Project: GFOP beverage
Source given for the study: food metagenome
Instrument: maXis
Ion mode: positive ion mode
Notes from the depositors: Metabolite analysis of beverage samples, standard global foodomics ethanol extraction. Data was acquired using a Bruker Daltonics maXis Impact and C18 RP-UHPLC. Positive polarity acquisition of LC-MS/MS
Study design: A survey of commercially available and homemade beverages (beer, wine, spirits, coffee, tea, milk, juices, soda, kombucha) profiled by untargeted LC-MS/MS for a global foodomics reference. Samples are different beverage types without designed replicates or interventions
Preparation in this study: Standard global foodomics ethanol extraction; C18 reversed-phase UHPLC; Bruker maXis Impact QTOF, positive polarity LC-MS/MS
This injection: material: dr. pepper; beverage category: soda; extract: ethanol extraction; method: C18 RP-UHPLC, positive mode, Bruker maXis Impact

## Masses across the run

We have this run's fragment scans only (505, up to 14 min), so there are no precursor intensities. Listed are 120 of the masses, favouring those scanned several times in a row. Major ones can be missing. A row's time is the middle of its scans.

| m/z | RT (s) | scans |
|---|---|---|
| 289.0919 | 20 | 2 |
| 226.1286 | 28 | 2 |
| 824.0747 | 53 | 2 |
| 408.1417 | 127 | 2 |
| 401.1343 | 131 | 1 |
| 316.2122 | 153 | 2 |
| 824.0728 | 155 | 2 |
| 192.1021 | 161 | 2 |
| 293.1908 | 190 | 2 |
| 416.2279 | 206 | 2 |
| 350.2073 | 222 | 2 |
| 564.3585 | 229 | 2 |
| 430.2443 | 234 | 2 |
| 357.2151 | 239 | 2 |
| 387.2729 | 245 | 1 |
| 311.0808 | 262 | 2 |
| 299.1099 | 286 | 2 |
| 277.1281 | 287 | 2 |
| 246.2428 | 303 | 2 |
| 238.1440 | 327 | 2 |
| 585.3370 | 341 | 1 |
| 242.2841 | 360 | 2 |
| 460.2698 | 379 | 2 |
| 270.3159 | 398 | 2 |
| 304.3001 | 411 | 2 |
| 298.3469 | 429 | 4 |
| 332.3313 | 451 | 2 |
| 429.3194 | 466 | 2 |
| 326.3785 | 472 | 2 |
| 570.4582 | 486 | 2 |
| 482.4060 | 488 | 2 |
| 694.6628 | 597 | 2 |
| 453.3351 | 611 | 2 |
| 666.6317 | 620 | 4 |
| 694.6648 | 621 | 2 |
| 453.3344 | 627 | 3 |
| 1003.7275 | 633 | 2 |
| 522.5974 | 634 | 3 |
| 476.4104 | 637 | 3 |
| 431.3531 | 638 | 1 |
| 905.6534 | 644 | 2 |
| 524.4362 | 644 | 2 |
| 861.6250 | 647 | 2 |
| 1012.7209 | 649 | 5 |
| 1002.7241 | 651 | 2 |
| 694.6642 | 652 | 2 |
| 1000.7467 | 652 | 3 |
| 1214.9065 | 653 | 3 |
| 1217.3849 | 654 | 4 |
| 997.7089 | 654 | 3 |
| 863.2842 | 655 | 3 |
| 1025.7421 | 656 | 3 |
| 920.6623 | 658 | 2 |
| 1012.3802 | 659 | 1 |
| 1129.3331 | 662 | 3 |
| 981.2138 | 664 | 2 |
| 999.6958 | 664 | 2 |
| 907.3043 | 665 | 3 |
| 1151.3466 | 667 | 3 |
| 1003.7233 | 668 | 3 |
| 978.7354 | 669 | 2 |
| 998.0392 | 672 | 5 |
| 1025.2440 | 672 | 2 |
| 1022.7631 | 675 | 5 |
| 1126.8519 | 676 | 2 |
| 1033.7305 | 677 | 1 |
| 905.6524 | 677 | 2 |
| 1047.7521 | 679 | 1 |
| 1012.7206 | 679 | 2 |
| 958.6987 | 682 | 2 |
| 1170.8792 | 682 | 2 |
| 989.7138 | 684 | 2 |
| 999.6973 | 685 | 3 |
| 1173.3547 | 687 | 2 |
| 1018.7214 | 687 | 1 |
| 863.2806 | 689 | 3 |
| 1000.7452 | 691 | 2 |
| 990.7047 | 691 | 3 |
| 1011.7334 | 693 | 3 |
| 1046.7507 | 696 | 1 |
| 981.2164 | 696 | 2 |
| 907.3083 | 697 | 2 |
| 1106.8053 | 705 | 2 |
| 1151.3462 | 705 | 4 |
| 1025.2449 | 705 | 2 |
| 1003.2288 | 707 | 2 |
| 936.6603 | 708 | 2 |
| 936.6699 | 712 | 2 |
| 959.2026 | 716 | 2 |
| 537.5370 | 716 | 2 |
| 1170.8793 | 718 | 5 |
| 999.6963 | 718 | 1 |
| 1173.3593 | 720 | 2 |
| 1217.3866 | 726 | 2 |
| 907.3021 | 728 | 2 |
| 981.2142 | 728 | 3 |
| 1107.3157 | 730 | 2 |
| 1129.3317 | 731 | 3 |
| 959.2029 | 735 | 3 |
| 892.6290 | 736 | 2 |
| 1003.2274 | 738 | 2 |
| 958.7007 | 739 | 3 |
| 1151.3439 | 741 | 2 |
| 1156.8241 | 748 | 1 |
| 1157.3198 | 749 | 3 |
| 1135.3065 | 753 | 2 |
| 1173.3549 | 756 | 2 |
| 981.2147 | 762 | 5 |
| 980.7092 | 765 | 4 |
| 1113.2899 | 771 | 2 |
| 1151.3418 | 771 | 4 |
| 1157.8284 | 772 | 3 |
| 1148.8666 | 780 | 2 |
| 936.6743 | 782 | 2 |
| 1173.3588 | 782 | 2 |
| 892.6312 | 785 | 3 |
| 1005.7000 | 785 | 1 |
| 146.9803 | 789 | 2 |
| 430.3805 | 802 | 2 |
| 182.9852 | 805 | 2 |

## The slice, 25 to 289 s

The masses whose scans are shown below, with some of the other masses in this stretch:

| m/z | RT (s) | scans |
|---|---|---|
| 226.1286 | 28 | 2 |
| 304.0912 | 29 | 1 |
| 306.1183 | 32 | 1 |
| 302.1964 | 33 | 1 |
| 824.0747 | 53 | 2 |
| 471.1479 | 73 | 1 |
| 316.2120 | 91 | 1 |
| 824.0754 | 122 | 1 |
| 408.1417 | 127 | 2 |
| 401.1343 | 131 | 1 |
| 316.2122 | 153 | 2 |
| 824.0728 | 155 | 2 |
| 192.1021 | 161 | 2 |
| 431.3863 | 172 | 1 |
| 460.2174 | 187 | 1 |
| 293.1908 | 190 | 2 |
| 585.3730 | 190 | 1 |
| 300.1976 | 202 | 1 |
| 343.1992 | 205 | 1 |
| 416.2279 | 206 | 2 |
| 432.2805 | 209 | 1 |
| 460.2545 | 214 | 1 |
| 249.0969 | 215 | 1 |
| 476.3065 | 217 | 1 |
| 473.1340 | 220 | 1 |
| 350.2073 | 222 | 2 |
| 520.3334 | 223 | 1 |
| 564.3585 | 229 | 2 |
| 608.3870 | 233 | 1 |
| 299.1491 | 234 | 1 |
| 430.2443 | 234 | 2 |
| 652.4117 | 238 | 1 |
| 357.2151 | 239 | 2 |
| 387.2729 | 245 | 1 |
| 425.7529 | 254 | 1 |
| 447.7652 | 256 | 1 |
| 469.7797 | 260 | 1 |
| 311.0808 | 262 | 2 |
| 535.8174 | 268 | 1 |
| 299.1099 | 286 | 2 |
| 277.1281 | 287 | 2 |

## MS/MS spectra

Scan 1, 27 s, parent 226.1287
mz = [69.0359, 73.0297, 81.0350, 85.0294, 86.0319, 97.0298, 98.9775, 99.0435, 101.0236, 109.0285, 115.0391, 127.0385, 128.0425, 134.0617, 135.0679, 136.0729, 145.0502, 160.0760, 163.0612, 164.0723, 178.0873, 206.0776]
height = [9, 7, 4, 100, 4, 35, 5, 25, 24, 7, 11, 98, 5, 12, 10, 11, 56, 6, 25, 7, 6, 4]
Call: C8H20NO6+; most likely C8H16O6 as [M+NH4]+. No structure assigned.
Peak assignments: 85.0294 = C4H5O2+; 99.0435 = C5H7O2+; 101.0236 = C4H5O3+; 109.0285 = C6H5O2+; 115.0391 = C5H7O3+; 127.0385 = C6H7O3+; 145.0502 = C6H9O4+; 163.0612 = C6H11O5+
Possible structures for C8H16O6 [M+NH4]+ (probability): Eleutheroside C, CCOC1OC(CO)C(O)C(O)C1O: 45%; Ethyl beta-d-galactofuranoside, CCOC1OC(C(O)CO)C(O)C1O: 13%; something else: 42%

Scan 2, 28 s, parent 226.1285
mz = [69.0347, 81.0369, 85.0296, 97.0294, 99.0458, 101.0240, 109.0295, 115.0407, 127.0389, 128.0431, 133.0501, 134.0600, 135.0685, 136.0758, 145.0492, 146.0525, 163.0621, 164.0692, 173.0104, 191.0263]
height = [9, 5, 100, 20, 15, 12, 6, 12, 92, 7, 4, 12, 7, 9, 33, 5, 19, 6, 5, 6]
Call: Tentative composition C8H20NO6+. The call may need more than this one scan.
Peak assignments: 69.0347 = C4H5O+; 85.0296 = C4H5O2+; 97.0294 = C5H5O2+; 101.0240 = C4H5O3+; 109.0295 = C6H5O2+; 127.0389 = C6H7O3+; 133.0501 = C5H9O4+; 145.0492 = C6H9O4+
Possible structures for C8H16O6 [M+NH4]+ (probability): Eleutheroside C, CCOC1OC(CO)C(O)C(O)C1O: 28%; Ethyl beta-d-galactofuranoside, CCOC1OC(C(O)CO)C(O)C1O: 8%; something else: 64%

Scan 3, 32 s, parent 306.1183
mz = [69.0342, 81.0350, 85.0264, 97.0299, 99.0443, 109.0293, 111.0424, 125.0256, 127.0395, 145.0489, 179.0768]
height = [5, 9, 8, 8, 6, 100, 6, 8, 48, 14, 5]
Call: C12H20NO8+; most likely C12H16O8 as [M+NH4]+. No structure assigned.
Peak assignments: 69.0342 = C4H5O+; 99.0443 = C5H7O2+; 109.0293 = C6H5O2+; 127.0395 = C6H7O3+
Possible structures for C12H16O8 [M+NH4]+ (probability): O=Cc1ccc(COC2OC(CO)C(O)C(O)C2O)o1: 23%; OCc1ccc(C2OCC3OC(O)C(O)C(O)C3O2)o1 (in silico): 8%; something else: 69%

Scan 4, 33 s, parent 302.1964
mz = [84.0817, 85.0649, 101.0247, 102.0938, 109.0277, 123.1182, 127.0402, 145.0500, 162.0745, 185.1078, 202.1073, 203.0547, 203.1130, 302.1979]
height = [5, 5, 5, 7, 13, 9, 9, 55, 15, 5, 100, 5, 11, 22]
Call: Tentative composition C15H28NO5+. The call may need more than this one scan.
Peak assignments: 85.0649 = C5H9O+; 109.0277 = C6H5O2+; 127.0402 = C6H7O3+; 145.0500 = C6H9O4+; 202.1073 = C9H16NO4+; 302.1979 = precursor

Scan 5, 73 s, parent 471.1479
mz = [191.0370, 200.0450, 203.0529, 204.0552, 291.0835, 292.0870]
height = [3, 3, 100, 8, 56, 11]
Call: The ion is C19H28NaO12+.
Peak assignments: 203.0529 = C6H12NaO6+; 291.0835 = C13H16NaO6+

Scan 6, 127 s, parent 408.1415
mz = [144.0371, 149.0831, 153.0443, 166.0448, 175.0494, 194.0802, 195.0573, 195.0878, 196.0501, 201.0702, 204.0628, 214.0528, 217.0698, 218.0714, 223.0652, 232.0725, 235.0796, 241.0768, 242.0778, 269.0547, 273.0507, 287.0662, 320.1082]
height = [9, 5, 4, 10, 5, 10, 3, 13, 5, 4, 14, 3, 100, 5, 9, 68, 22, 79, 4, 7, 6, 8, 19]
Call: Ranked ion formulas (unconfirmed): C19H26N3O3S2+, score 0.43. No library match.

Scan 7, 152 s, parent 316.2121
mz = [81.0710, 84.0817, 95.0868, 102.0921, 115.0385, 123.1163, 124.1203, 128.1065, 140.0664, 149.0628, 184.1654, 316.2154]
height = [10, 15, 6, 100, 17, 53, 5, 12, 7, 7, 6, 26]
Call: C16H30NO5+; most likely C16H29NO5 as [M+H]+. No structure assigned.
Peak assignments: 81.0710 = C6H9+; 84.0817 = C5H10N+; 95.0868 = C7H11+; 102.0921 = C5H12NO+; 115.0385 = C5H7O3+; 123.1163 = C9H15+; 128.1065 = C7H14NO+; 316.2154 = precursor
Possible structures for C16H29NO5 [M+H]+ (probability): COC(=O)CCC(=O)OCCN1C(C)(C)CC(O)CC1(C)C: 11%; CC1(C)CC(OC(=O)CCCC(=O)O)CC(C)(C)N1CCO (in silico): 3%; COC(=O)CCC(=O)OC1CC(C)(C)N(CCO)C(C)(C)C1 (in silico): 3%; something else: 83%

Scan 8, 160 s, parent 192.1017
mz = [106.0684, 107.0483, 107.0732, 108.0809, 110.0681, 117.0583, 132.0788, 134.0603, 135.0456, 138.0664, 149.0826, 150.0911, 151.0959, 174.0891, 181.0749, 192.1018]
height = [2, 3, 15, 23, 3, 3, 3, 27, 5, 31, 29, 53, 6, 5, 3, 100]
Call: Tentative composition C11H14NO2+. The call may need more than this one scan.
Peak assignments: 107.0732 = C7H9N+•; 108.0809 = C7H10N+; 134.0603 = C8H8NO+; 150.0911 = C9H12NO+; 192.1018 = precursor

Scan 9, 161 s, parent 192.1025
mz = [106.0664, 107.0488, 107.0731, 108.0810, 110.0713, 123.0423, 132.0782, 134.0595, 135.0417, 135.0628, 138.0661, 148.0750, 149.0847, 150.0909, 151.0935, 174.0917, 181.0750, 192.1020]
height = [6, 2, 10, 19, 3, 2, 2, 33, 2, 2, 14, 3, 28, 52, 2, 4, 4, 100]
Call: The ion is C11H14NO2+.
Peak assignments: 107.0731 = C7H9N+•; 108.0810 = C7H10N+; 134.0595 = C8H8NO+; 149.0847 = C9H11NO+•; 150.0909 = C9H12NO+; 174.0917 = C11H12NO+; 192.1020 = precursor

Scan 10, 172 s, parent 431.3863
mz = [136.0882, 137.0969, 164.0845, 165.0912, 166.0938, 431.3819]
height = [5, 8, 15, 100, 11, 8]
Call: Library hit: alpha-Tocopherol; C29H50O2; [M+H]+; Cc1c(C)c2c(c(C)c1O)CCC(C)(CCCC(C)CCCC(C)CCCC(C)C)O2. Chain isomers are possible.
Peak assignments: 137.0969 = C9H13O+; 164.0845 = C10H12O2+•; 165.0912 = C10H13O2+

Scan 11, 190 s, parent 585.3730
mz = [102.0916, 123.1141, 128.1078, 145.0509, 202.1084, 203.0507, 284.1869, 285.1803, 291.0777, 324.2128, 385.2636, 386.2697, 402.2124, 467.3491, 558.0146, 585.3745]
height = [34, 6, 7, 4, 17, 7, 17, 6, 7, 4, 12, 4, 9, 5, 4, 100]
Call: Tentative composition C30H53N2O9+.
Peak assignments: 102.0916 = C5H12NO+; 128.1078 = C7H14NO+; 145.0509 = C6H9O4+; 202.1084 = C9H16NO4+; 284.1869 = C15H26NO4+; 285.1803 = C14H25N2O4+; 402.2124 = C19H32NO8+; 467.3491 = C26H47N2O5+; 585.3745 = precursor

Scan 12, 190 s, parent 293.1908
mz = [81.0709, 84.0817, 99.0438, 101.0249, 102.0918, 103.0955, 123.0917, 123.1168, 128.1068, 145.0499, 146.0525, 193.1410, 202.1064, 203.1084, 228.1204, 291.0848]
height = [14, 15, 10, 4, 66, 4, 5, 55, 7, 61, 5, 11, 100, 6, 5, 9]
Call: Fragments with one fitting formula: 123.1168 C9H15+, 102.0918 C5H12NO+, 84.0817 C5H10N+, 81.0709 C6H9+. Possible markers: 84.0817 (lysine or pipecolate immonium). No confident formula. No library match.

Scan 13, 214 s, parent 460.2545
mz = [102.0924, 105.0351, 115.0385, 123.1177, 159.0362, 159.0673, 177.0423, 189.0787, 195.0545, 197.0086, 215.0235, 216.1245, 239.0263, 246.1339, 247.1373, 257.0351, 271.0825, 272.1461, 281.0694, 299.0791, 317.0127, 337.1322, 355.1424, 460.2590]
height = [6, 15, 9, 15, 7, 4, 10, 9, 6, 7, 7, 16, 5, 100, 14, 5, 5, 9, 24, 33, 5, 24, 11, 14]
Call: Fragments with one fitting formula: 123.1177 C9H15+, 115.0385 C5H7O3+, 102.0924 C5H12NO+. No confident formula. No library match.

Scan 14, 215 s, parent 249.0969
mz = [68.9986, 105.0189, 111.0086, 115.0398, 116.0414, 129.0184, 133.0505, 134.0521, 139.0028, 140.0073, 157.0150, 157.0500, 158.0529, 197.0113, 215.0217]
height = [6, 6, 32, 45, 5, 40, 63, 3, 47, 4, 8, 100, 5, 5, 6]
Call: C10H17O7+; most likely C10H16O7 as [M+H]+. No structure assigned.
Peak assignments: 105.0189 = C3H5O4+; 111.0086 = C5H3O3+; 115.0398 = C5H7O3+; 129.0184 = C5H5O4+; 133.0505 = C5H9O4+; 157.0500 = C7H9O4+

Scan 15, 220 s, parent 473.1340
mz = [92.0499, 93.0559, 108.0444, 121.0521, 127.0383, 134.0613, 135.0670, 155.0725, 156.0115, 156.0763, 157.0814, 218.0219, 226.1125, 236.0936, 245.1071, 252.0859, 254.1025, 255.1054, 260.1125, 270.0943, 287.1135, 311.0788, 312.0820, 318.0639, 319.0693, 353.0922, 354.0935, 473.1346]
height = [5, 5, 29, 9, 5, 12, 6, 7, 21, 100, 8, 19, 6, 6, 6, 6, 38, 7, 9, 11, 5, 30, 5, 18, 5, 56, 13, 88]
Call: C18H25N4O9S+; most likely C18H24N4O9S as [M+H]+. No structure assigned.
Peak assignments: 92.0499 = C6H6N+; 108.0444 = C6H6NO+; 121.0521 = C5H5N4+; 134.0613 = C8H8NO+; 135.0670 = C6H7N4+; 156.0115 = C6H6NO2S+; 156.0763 = C6H10N3O2+; 226.1125 = C8H20NO4S+; 236.0936 = C12H14NO4+; 254.1025 = C12H16NO5+; 473.1346 = precursor
Possible structures for C18H24N4O9S [M+H]+ (probability): COc1cc(NS(=O)(=O)c2ccc(NC3OC(CO)C(O)C(O)C3O)cc2)nc(OC)n1 (in silico): 18%; something else: 82%

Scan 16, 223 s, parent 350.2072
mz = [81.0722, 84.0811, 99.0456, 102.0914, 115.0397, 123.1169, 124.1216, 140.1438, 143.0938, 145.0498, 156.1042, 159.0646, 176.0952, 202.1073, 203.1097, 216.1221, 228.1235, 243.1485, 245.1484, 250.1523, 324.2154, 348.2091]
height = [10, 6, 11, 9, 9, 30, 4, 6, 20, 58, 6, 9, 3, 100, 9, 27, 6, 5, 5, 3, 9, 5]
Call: Fragments with one fitting formula: 140.1438 C9H18N+, 123.1169 C9H15+, 115.0397 C5H7O3+, 84.0811 C5H10N+. Ranked ion formulas (unconfirmed): C18H28N3O4+, score 0.30. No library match.

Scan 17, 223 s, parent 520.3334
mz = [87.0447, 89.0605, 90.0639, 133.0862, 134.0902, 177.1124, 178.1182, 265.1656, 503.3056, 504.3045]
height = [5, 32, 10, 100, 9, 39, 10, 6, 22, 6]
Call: Formula C22H46O12, ion [M+NH4]+. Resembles undecaethylene glycol (C(COCCOCCOCCOCCOCCOCCOCCOCCOCCO)OCCO) but not peak for peak; possibly an isomer.
Peak assignments: 87.0447 = C4H7O2+; 89.0605 = C4H9O2+; 503.3056 = C22H47O12+

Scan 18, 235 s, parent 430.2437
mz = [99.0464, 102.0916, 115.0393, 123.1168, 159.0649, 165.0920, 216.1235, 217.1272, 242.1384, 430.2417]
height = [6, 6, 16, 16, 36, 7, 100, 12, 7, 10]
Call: Likely COC(=O)CCC(=O)OCCN1C(C)(C)CC(OC(=O)CCC(=O)OC)CC1(C)C (C21H35NO8, [M+H]+). Likely class: Carboxylic acids and derivatives.
Peak assignments: 102.0916 = C5H12NO+; 115.0393 = C5H7O3+ from *C(=O)CCC(=O)OC; 123.1168 = C9H15+; 159.0649 = C7H11O4+ from *CCOC(=O)CCC(=O)OC; 165.0920 = C10H13O2+; 216.1235 = C10H18NO4+; 242.1384 = C12H20NO4+; 430.2417 = precursor
Possible structures for C21H35NO8 [M+H]+ (probability): COC(=O)CCC(=O)OCCN1C(C)(C)CC(OC(=O)CCC(=O)OC)CC1(C)C: 78%; something else: 22%

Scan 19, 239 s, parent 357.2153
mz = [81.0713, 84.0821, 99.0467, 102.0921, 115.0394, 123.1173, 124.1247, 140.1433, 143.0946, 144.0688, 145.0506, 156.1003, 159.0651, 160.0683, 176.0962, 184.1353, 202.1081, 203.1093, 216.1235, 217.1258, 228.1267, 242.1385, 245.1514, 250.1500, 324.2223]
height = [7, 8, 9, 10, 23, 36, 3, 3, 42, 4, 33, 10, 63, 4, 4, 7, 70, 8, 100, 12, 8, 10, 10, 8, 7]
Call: Likely magnesium adduct ion: MgC17H34N2O2Cl+.

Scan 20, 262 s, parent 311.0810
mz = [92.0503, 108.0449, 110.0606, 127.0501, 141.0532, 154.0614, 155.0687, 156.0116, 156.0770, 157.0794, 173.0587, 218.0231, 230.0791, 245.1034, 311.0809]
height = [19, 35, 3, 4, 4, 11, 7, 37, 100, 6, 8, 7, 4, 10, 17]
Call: Likely Sulfadimethoxine, COc1cc(NS(=O)(=O)c2ccc(N)cc2)nc(OC)n1 (C12H14N4O4S, [M+H]+).
Peak assignments: 92.0503 = C6H6N+ from *c1ccc(N)cc1; 108.0449 = C6H6NO+; 154.0614 = C6H8N3O2+ from *Nc1cc(OC)nc(OC)n1; 156.0116 = C6H6NO2S+ from *S(=O)(=O)c1ccc(N)cc1; 156.0770 = C6H10N3O2+ from *Nc1cc(OC)nc(OC)n1; 218.0231 = C6H8N3O4S+ from *S(=O)(=O)Nc1cc(OC)nc(OC)n1; 245.1034 = C12H13N4O2+; 311.0809 = precursor
Possible structures for C12H14N4O4S [M+H]+ (probability): Sulfadimethoxine, COc1cc(NS(=O)(=O)c2ccc(N)cc2)nc(OC)n1: 79%; sulphamoprine, COc1cc(OC)nc(NS(=O)(=O)c2ccc(N)cc2)n1: 9%; Sulfadoxine, COc1ncnc(NS(=O)(=O)c2ccc(N)cc2)c1OC: 5%; something else: 7%

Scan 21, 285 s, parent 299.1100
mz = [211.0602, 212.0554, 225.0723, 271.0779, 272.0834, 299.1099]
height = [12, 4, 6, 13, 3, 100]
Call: The ion is C12H20NaO7+. This ion alone may not settle the call.

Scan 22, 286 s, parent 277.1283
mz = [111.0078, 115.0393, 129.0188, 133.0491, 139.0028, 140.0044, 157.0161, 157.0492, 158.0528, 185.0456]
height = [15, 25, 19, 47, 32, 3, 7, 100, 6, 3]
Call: Putatively Triethyl citrate (C12H20O7, [M+H]+): CCOC(=O)CC(O)(CC(=O)OCC)C(=O)OCC Stereochemistry is not determined.
Peak assignments: 111.0078 = C5H3O3+; 115.0393 = C5H7O3+; 129.0188 = C5H5O4+; 133.0491 = C5H9O4+; 157.0492 = C7H9O4+

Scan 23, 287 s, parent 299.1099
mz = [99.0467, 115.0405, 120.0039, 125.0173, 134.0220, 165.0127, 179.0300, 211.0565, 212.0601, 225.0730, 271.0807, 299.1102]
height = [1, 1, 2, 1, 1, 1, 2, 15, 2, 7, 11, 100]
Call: Comes out with scan 22, and together they fit one molecule, C12H20O7, as [M+H]+ there and [M+Na]+ here. That would make the ion C12H20NaO7+.

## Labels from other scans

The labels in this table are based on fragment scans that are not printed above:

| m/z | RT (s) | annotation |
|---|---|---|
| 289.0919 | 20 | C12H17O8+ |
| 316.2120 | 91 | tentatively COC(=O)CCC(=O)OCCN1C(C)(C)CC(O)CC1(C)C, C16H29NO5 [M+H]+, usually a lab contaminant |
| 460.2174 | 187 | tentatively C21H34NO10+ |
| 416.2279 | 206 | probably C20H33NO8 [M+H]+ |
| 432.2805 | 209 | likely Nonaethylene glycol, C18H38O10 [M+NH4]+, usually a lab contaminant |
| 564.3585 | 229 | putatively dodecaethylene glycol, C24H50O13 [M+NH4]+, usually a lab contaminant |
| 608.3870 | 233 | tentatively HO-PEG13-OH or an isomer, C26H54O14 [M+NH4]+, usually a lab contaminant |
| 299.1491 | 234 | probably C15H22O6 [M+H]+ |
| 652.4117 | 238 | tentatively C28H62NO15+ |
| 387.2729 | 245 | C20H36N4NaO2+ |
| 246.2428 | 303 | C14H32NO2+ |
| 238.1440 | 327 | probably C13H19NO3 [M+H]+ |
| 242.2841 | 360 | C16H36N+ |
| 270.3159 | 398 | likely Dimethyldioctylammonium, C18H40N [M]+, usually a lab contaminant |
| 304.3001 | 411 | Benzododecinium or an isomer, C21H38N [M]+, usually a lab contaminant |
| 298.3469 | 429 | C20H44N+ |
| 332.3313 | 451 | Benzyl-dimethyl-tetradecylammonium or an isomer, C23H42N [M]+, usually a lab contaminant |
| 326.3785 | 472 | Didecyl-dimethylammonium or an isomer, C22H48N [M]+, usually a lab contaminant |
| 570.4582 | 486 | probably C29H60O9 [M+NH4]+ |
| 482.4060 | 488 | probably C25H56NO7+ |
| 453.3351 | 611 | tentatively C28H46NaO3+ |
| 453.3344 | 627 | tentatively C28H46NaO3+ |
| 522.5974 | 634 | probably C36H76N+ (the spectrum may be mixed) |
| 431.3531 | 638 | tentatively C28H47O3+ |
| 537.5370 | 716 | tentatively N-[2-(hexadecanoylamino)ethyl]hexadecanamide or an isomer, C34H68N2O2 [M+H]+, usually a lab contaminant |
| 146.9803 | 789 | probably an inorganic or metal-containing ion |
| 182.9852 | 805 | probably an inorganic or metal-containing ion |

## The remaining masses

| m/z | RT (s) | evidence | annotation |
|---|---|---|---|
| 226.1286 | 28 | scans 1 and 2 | probably C8H16O6 [M+NH4]+ |
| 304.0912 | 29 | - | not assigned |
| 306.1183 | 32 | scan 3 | probably C12H16O8 [M+NH4]+ |
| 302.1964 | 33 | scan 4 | tentatively C15H28NO5+ |
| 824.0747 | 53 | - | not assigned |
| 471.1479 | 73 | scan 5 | C19H28NaO12+ |
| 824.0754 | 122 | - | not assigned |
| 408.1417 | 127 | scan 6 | not assigned |
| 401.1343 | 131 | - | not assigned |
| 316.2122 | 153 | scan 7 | probably C16H29NO5 [M+H]+ |
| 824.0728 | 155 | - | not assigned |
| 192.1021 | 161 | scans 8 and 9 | tentatively C11H14NO2+ |
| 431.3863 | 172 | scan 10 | putatively alpha-Tocopherol or an isomer, C29H50O2 [M+H]+ |
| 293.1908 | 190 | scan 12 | not assigned |
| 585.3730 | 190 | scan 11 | tentatively C30H53N2O9+ |
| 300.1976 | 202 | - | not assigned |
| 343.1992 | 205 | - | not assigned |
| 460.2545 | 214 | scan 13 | not assigned |
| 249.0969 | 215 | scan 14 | probably C10H16O7 [M+H]+ |
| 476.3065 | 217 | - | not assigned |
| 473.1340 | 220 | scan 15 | probably C18H24N4O9S [M+H]+ |
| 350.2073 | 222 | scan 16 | not assigned |
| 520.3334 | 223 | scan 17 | tentatively undecaethylene glycol or an isomer, C22H46O12 [M+NH4]+, usually a lab contaminant |
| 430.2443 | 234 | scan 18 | likely COC(=O)CCC(=O)OCCN1C(C)(C)CC(OC(=O)CCC(=O)OC)CC1(C)C, C21H35NO8 [M+H]+, usually a lab contaminant |
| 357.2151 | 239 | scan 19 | probably a magnesium adduct ion |
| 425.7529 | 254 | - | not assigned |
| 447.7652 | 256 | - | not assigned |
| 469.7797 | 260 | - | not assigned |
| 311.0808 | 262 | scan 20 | likely Sulfadimethoxine, C12H14N4O4S [M+H]+, often an added standard |
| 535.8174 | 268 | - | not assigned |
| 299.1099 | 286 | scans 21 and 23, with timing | probably [M+Na]+ of the molecule that gives 277.1281 (putatively Triethyl citrate), usually a lab contaminant |
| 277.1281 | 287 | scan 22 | putatively Triethyl citrate, C12H20O7 [M+H]+, usually a lab contaminant |
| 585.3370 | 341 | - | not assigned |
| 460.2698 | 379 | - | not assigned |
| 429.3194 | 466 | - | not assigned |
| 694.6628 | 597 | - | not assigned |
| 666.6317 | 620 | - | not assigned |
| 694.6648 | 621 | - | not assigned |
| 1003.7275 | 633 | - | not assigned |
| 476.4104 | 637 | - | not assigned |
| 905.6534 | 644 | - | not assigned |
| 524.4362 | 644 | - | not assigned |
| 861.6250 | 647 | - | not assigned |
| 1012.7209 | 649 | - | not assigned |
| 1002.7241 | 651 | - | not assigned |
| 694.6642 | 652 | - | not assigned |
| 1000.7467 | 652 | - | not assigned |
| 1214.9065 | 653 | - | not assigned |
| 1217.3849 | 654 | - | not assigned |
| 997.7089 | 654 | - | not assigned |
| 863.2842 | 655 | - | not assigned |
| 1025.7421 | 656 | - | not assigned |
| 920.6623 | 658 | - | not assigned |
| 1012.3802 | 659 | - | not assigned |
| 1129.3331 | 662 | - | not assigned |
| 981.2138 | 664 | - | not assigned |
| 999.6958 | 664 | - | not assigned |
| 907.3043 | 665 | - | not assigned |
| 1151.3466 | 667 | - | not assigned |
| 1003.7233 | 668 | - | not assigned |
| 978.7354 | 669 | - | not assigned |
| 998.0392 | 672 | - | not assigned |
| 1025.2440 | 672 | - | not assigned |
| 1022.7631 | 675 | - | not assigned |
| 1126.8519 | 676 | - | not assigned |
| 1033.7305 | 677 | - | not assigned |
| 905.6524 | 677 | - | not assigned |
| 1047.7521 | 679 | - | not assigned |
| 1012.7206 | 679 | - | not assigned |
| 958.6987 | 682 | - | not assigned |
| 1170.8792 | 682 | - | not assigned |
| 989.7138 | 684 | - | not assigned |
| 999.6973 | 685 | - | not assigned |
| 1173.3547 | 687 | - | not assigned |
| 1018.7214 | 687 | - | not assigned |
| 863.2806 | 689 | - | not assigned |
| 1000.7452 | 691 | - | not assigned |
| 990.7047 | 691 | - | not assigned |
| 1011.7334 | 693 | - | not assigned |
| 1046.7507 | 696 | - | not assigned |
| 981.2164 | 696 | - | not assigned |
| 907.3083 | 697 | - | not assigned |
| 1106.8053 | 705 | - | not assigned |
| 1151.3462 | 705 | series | probably an ethoxylated polymer, one of a series 44.026 Da apart in neutral mass |
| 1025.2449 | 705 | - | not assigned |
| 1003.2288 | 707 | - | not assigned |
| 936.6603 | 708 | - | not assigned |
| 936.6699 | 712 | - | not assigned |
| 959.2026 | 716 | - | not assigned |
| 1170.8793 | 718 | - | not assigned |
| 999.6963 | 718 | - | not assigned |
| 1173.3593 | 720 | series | probably an ethoxylated polymer, one of a series 44.026 Da apart in neutral mass |
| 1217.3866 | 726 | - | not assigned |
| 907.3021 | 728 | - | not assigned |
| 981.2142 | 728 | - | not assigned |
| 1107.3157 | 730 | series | probably an ethoxylated polymer, one of a series 44.026 Da apart in neutral mass |
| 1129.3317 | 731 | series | probably an ethoxylated polymer, one of a series 44.026 Da apart in neutral mass |
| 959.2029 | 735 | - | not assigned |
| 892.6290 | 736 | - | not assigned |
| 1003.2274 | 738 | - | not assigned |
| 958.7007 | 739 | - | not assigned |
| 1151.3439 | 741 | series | probably an ethoxylated polymer, one of a series 44.026 Da apart in neutral mass |
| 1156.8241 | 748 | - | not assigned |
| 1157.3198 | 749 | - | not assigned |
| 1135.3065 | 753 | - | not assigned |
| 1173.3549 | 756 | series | probably an ethoxylated polymer, one of a series 44.026 Da apart in neutral mass |
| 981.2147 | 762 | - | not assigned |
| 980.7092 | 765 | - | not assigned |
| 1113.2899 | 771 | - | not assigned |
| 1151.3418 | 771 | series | probably an ethoxylated polymer, one of a series 44.026 Da apart in neutral mass |
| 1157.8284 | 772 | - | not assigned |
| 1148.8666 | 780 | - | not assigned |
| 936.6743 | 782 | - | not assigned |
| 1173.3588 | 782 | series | probably an ethoxylated polymer, one of a series 44.026 Da apart in neutral mass |
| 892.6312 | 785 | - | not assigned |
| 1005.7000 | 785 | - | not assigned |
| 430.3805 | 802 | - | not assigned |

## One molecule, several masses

- At 287 s, 2 masses probably come from one molecule, putatively Triethyl citrate (C12H20O7), usually a lab contaminant: 277.1281 [M+H]+ and 299.1099 [M+Na]+.